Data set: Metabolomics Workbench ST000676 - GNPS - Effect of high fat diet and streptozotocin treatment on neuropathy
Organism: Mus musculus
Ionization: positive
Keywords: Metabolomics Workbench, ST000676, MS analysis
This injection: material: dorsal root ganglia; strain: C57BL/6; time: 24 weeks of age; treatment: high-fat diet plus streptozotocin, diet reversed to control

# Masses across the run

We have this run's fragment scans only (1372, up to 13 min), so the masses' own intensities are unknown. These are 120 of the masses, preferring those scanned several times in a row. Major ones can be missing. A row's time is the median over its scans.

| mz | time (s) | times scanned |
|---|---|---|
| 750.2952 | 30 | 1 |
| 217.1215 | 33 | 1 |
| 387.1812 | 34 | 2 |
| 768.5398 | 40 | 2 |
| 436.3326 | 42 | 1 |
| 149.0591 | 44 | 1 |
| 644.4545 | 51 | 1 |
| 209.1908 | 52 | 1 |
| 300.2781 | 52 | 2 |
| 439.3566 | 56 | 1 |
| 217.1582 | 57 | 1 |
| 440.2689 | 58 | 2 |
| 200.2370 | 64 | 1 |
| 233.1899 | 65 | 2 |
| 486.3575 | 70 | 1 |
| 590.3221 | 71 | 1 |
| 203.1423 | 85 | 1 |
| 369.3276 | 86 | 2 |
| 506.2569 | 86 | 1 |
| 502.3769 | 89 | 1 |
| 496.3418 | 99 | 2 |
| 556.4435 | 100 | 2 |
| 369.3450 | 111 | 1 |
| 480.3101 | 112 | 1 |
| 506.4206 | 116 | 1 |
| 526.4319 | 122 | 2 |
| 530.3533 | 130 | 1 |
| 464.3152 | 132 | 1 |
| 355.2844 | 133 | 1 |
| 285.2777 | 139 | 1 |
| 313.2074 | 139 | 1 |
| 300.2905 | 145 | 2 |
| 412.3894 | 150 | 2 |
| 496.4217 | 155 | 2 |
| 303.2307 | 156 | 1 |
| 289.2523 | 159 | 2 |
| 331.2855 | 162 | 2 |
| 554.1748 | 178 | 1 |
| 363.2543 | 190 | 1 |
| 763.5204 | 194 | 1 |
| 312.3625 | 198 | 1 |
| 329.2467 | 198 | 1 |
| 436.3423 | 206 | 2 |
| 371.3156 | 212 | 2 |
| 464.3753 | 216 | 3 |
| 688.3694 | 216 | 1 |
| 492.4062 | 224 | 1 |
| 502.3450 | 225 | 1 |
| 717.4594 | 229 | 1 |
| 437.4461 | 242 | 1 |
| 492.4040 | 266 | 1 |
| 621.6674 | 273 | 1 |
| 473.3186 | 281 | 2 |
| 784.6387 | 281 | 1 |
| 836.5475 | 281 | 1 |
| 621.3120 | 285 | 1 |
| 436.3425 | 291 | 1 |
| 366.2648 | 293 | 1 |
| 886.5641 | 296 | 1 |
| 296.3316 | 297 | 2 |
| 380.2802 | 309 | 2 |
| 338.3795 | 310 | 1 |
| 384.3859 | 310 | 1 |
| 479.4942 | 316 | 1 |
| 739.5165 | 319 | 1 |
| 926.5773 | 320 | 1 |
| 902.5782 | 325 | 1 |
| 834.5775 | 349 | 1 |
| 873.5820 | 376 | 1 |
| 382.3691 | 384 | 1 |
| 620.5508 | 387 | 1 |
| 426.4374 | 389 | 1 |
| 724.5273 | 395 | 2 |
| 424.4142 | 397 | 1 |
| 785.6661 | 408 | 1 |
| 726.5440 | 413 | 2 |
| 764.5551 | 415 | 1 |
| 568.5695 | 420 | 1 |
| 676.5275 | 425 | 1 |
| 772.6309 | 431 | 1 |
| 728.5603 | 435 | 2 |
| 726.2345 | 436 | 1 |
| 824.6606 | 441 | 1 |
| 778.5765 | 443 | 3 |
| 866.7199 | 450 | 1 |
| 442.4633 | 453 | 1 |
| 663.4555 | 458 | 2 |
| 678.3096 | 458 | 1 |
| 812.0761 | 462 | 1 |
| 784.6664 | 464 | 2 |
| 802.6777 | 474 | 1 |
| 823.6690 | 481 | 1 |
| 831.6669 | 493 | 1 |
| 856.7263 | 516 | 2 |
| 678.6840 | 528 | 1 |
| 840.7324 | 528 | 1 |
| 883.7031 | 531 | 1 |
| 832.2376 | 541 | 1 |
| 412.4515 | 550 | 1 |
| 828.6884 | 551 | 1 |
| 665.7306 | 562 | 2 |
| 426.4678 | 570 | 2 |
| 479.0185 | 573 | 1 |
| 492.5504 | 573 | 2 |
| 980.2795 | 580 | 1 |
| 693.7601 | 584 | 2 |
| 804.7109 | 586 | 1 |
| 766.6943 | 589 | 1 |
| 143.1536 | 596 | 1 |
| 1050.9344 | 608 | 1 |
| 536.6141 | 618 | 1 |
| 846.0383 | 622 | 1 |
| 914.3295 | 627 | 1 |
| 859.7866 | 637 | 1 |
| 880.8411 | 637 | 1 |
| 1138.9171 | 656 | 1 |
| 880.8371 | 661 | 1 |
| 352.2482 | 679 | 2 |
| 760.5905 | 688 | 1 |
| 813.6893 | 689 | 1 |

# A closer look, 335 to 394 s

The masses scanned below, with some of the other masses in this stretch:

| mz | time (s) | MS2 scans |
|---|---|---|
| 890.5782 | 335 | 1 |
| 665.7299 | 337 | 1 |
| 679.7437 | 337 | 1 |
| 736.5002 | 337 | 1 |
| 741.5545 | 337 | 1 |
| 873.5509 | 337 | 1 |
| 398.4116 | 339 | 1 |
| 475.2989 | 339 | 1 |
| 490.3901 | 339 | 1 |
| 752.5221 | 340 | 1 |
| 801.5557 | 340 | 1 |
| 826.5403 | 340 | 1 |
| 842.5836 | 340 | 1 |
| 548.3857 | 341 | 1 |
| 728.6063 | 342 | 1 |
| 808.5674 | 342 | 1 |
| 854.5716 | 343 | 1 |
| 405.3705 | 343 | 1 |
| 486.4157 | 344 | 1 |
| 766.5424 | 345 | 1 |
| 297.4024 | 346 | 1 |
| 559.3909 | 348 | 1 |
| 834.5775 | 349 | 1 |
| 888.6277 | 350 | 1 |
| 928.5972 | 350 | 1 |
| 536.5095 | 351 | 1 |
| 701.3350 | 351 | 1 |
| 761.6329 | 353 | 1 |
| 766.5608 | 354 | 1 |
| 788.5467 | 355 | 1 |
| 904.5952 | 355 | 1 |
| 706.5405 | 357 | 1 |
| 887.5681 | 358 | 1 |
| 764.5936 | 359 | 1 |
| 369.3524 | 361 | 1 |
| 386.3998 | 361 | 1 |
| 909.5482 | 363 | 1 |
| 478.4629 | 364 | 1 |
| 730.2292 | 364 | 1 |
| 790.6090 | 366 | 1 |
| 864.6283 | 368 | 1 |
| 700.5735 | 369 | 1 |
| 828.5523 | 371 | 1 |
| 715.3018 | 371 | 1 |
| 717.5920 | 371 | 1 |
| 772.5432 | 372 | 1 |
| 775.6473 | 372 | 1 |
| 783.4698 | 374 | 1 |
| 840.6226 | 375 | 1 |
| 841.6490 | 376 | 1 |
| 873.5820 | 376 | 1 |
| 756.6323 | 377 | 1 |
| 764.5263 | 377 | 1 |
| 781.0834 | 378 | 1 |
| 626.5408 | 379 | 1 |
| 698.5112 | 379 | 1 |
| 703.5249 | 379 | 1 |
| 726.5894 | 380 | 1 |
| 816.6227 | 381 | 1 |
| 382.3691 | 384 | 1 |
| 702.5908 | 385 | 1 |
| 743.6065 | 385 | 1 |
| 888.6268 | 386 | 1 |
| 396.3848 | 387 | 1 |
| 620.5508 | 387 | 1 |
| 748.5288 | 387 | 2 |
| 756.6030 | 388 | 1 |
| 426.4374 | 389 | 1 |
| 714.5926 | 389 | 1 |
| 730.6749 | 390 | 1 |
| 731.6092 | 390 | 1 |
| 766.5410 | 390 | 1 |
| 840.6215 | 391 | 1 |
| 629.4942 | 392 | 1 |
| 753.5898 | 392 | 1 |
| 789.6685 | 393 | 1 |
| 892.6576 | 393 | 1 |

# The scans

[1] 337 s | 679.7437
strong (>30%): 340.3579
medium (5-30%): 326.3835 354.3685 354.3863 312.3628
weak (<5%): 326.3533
Formula candidates: C45H95N2O+ 0.24.

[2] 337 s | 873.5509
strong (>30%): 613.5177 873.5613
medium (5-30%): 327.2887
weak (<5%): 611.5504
Fragments: 613.5177 C40H69O4+, 327.2887 C20H39O3+. C46H82O13P+; most likely C46H81O13P as [M+H]+. No structure assigned. Confidence 0.92. Class: Glycerophospholipids.

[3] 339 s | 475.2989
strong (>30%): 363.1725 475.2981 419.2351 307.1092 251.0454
Assigned ions: 419.2351 C24H36O4P+, 363.1725 C20H28O4P+, 307.1092 C16H20O4P+. Tentatively bis(2,4-ditert-butylphenyl) hydrogen phosphate, CC(C)(C)c1ccc(OP(=O)(O)Oc2ccc(C(C)(C)C)cc2C(C)(C)C)c(C(C)(C)C)c1 (C28H43O4P, [M+H]+). Confidence 0.59. Class: Organic phosphoric acids and derivatives.
Possible structures for C28H43O4P [M+H]+ (probability): bis(2,4-ditert-butylphenyl) hydrogen phosphate, CC(C)(C)c1ccc(OP(=O)(O)Oc2ccc(C(C)(C)C)cc2C(C)(C)C)c(C(C)(C)C)c1 (59%); something else (41%)

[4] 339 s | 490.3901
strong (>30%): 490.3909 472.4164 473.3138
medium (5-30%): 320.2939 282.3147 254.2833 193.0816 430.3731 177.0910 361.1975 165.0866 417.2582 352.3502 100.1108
Tentative composition C30H52NO4+. This scan alone may not settle the call.

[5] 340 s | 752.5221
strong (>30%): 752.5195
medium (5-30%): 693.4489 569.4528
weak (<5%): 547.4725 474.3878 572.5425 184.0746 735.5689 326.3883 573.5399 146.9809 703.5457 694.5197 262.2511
Assigned product ions: 693.4489 C37H67NaO8P+, 547.4725 C35H63O4+, 146.9809 C2H5NaO4P+. C40H76NNaO8P+; most likely C40H76NO8P as [M+Na]+. No structure assigned. Confidence 0.95. Class: Glycerophospholipids.

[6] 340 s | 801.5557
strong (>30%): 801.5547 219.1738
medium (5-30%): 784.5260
Assigned product ions: 784.5260 C48H70N3O6+, 219.1738 C15H23O+. Tentatively Irganox 3114, CC(C)(C)c1cc(Cn2c(=O)n(Cc3cc(C(C)(C)C)c(O)c(C(C)(C)C)c3)c(=O)n(Cc3cc(C(C)(C)C)c(O)c(C(C)(C)C)c3)c2=O)cc(C(C)(C)C)c1O (C48H69N3O6, [M+NH4]+). Confidence 0.65. Class: Benzene and substituted derivatives.
Possible structures for C48H69N3O6 [M+NH4]+ (probability): Irganox 3114, CC(C)(C)c1cc(Cn2c(=O)n(Cc3cc(C(C)(C)C)c(O)c(C(C)(C)C)c3)c(=O)n(Cc3cc(C(C)(C)C)c(O)c(C(C)(C)C)c3)c2=O)cc(C(C)(C)C)c1O (65%); something else (35%)

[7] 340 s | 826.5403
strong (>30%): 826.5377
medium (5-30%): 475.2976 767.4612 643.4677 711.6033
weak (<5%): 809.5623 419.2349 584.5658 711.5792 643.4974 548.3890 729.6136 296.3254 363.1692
Assigned product ions: 767.4612 C43H69NaO8P+, 475.2976 C28H44O4P+. C46H78NNaO8P+; most likely C46H78NO8P as [M+Na]+. No structure assigned. Confidence 0.89. Class: Glycerophospholipids.

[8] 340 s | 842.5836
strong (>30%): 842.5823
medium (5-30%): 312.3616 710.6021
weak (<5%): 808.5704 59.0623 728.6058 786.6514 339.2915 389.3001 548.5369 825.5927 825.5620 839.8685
Tentative composition C50H76N5O6+. Another ion of the same compound would help confirm this.

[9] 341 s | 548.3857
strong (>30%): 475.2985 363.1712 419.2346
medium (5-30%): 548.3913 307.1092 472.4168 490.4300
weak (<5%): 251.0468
Formula candidates: C32H55NO4P+ 0.10.

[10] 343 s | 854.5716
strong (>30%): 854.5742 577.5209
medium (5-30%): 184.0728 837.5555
Tentative composition C43H85NO13P+. Confidence 0.59.

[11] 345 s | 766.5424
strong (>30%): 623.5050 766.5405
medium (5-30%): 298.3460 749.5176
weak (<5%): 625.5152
Fragments: 623.5050 C41H67O4+, 298.3460 C20H44N+. [M+H]+ of PE 38:5, C43H76NO8P. Confidence 0.90.

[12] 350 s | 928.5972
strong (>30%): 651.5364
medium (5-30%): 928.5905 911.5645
The ion is C49H87NO13P+. Confidence 1.00. Class: Glycerophospholipids.

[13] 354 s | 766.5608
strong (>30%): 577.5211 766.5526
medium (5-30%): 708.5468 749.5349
Assigned ions: 749.5349 C40H78O10P+, 577.5211 C37H69O4+. PG 34:1, C40H77O10P, [M+NH4]+; phosphatidylglycerol (or its isomer BMP) by its class-specific fragments.

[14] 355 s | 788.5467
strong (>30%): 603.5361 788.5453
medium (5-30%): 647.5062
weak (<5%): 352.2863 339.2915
PS 36:2, C42H78NO10P, [M+H]+; phosphatidylserine by its class-specific fragments.

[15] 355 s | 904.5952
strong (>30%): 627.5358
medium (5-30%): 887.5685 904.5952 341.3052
The ion is C47H87NO13P+. Confidence 0.99. Class: Glycerophospholipids.

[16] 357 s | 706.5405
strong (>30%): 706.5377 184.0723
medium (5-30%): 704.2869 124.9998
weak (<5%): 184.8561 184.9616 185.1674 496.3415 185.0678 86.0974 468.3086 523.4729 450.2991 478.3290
Peaks explained: 184.0723 C5H15NO4P+, 124.9998 C2H6O4P+. phosphatidylcholine; PC 30:0; C38H76NO8P; [M+H]+.

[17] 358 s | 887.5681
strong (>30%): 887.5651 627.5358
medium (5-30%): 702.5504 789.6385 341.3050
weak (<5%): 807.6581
Assigned product ions: 627.5358 C41H71O4+, 341.3050 C21H41O3+. A weak lead: PI 38:4, C47H83O13P, [M+H]+. Confidence 0.62.

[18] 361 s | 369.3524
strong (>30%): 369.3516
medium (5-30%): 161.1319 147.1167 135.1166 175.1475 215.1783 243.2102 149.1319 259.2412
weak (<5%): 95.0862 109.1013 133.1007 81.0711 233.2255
Peaks explained: 161.1319 C12H17+, 147.1167 C11H15+. The ion is C27H45+. Confidence 1.00. Class: Steroids and steroid derivatives.

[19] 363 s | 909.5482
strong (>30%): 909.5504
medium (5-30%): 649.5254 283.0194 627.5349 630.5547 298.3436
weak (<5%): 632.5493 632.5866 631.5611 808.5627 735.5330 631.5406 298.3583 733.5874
[M+Na]+ of PI 38:4, C47H83O13P. Confidence 0.90.

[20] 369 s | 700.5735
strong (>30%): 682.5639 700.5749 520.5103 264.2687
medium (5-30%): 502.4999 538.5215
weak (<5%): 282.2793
Assigned ions: 682.5639 C40H76NO7+, 520.5103 C34H66NO2+, 502.4999 C34H64NO+, 264.2687 C18H34N+. Lipid: HexCer 18:1;O2/16:0 (C40H77NO8, [M+H]+).

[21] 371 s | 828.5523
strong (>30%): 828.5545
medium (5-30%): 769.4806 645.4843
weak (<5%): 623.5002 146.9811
C46H80NNaO8P+; most likely C46H80NO8P as [M+Na]+. No structure assigned. Confidence 0.92. Class: Glycerophospholipids.

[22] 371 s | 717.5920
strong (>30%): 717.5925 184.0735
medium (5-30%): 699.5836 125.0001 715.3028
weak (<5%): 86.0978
Fragments: 184.0735 C5H15NO4P+, 125.0001 C2H6O4P+. [M+H]+ of SM 35:1;O2, C40H81N2O6P (rule-based lipid annotation).

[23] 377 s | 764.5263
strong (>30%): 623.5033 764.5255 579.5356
[M+H]+ of PE 38:6, C43H74NO8P (rule-based lipid annotation). Sum composition; the individual chains are not resolved.

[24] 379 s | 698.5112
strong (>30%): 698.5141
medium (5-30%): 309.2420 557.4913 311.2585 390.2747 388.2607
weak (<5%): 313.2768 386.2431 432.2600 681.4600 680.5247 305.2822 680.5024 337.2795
C39H73NO7P+; most likely C39H72NO7P as [M+H]+. No structure assigned. Confidence 0.96. Class: Glycerophospholipids.

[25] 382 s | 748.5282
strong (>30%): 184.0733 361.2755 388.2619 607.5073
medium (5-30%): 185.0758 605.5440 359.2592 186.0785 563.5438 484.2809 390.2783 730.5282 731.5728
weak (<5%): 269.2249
Peaks explained: 484.2809 C25H43NO6P+, 359.2592 C23H35O3+, 269.2249 C20H29+, 184.0733 C5H15NO4P+. The ion is C43H75NO7P+. Confidence 1.00. Class: Glycerophospholipids.

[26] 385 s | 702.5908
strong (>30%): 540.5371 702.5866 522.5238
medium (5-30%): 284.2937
Neutral losses: C6H10O5 (an anhydrohexose) to 540.5371, C6H12O6 (a hexose) to 522.5238. Level 3: C40H79NO8 | [M+H]+ | HexCer 34:0;O2 or isomer. Compound class: hexosylceramide.

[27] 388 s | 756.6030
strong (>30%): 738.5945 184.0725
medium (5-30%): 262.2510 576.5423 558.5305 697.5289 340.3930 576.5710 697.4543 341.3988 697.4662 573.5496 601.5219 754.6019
Peaks explained: 697.5289 C39H74N2O6P+, 576.5710 C38H74NO2+, 576.5423 C36H70N3O2+, 340.3930 C23H50N+, 262.2510 C18H32N+. Tentative composition C42H83N3O6P+. Confidence 0.57.

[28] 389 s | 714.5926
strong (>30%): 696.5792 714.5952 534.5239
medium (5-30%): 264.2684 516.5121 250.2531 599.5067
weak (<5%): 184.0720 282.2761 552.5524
Fragment formulas: 696.5792 C41H78NO7+, 534.5239 C35H68NO2+, 264.2684 C18H34N+. C41H80NO8+ fits the precursor's mass; [M+H]+ of C41H79NO8. Structure not assigned.

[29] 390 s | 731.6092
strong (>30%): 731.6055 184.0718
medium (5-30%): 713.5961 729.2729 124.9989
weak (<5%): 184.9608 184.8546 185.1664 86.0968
Assigned product ions: 713.5961 C41H82N2O5P+, 184.0718 C5H15NO4P+, 86.0968 C5H12N+. SM 36:1;O2, C41H83N2O6P, [M+H]+; sphingomyelin by its class-specific fragments. Only the total of carbons and double bonds is known.

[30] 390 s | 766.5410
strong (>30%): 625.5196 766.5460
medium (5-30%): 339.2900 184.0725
Assigned ions: 625.5196 C41H69O4+, 339.2900 C21H39O3+, 184.0725 C5H15NO4P+. Level 4: C43H77NO8P+.

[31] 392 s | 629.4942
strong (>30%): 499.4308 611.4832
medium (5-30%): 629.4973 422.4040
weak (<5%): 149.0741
C35H69N2O5S+; most likely C35H68N2O5S as [M+H]+. No structure assigned. Confidence 0.98.
Possible structures for C35H68N2O5S [M+H]+ (probability): CCCCCCCCCCCCCCCCCCCCCCCC(=O)SCCNC(=O)CCNC(=O)C(O)C(C)(C)CO (in silico) (11%); something else (89%)

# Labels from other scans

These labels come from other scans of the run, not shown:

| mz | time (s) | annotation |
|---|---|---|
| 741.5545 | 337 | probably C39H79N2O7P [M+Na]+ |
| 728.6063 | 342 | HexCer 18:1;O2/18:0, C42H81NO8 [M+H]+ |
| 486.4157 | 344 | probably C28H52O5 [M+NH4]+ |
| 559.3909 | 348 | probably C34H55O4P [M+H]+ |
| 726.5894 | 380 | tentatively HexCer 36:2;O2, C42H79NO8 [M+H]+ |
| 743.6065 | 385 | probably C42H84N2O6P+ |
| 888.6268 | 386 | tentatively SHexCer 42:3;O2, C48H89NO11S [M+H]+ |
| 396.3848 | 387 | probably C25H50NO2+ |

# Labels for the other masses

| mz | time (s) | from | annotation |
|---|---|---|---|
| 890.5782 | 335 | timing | probably [M+NH4]+ of the molecule that gives 873.5509 (C46H81O13P) |
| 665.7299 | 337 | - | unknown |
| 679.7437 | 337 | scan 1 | unknown |
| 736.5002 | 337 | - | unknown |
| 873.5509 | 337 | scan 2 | probably C46H81O13P [M+H]+ |
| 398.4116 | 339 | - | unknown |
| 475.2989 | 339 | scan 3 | tentatively bis(2,4-ditert-butylphenyl) hydrogen phosphate, C28H43O4P [M+H]+, usually a lab contaminant |
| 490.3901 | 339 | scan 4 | tentatively C30H52NO4+ |
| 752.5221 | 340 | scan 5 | probably C40H76NO8P [M+Na]+ |
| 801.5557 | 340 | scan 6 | tentatively Irganox 3114, C48H69N3O6 [M+NH4]+, usually a lab contaminant |
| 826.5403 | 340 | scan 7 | probably C46H78NO8P [M+Na]+ |
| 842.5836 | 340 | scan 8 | tentatively C50H76N5O6+ |
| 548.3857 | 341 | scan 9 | unknown |
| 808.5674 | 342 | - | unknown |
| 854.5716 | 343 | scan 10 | tentatively C43H85NO13P+ |
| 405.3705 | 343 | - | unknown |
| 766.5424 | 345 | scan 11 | PE 38:5, C43H76NO8P [M+H]+ |
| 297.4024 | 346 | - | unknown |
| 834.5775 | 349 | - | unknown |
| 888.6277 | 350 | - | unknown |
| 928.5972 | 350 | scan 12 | C49H87NO13P+ |
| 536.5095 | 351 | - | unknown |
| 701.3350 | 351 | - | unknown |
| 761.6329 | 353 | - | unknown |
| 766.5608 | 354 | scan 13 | PG 34:1 or its isomer BMP, C40H77O10P [M+NH4]+ |
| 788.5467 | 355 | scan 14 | PS 36:2, C42H78NO10P [M+H]+ |
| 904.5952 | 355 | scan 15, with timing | probably [M+NH4]+ of the molecule that gives 887.5681 (tentatively PI 38:4) |
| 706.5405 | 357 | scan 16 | PC 30:0, C38H76NO8P [M+H]+ |
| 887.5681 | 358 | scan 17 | tentatively PI 38:4, C47H83O13P [M+H]+ |
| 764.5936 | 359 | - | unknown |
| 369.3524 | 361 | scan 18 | C27H45+ |
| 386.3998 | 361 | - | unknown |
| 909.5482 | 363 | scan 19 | PI 38:4, C47H83O13P [M+Na]+ |
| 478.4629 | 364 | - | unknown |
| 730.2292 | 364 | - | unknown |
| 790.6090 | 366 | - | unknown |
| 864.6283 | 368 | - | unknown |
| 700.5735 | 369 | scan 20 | HexCer 18:1;O2/16:0, C40H77NO8 [M+H]+ |
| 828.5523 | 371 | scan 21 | probably C46H80NO8P [M+Na]+ |
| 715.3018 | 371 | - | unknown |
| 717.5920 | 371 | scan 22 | SM 35:1;O2, C40H81N2O6P [M+H]+ |
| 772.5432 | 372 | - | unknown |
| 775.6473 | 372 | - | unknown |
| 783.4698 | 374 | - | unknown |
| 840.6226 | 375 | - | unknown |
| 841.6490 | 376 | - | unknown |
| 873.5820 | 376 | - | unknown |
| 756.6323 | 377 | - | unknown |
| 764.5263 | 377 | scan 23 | PE 38:6, C43H74NO8P [M+H]+ |
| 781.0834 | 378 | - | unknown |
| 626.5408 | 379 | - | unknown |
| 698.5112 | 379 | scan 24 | probably C39H72NO7P [M+H]+ |
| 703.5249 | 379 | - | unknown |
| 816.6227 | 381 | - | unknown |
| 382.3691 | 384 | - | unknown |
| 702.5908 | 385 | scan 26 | tentatively HexCer 34:0;O2 or an isomer, C40H79NO8 [M+H]+ |
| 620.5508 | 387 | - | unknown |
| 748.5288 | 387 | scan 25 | C43H75NO7P+ |
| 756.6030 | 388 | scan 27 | tentatively C42H83N3O6P+ |
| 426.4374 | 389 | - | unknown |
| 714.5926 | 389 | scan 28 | probably C41H79NO8 [M+H]+ |
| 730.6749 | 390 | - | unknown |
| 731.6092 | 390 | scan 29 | SM 36:1;O2, C41H83N2O6P [M+H]+ |
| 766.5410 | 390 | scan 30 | C43H77NO8P+ |
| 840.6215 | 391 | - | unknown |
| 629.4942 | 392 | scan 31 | probably C35H68N2O5S [M+H]+ |
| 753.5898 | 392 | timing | probably [M+Na]+ of the molecule that gives 731.6092 (SM 36:1;O2) |
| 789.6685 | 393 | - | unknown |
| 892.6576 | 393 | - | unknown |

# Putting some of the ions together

- At 337 s, 2 masses probably come from one molecule, C46H81O13P: 873.5509 [M+H]+ and 890.5782 [M+NH4]+.
- At 358 s, 2 masses probably come from one molecule, tentatively PI 38:4 (C47H83O13P): 887.5681 [M+H]+ and 904.5952 [M+NH4]+.
- At 390 s, 2 masses probably come from one molecule, SM 36:1;O2 (C41H83N2O6P): 731.6092 [M+H]+ and 753.5898 [M+Na]+.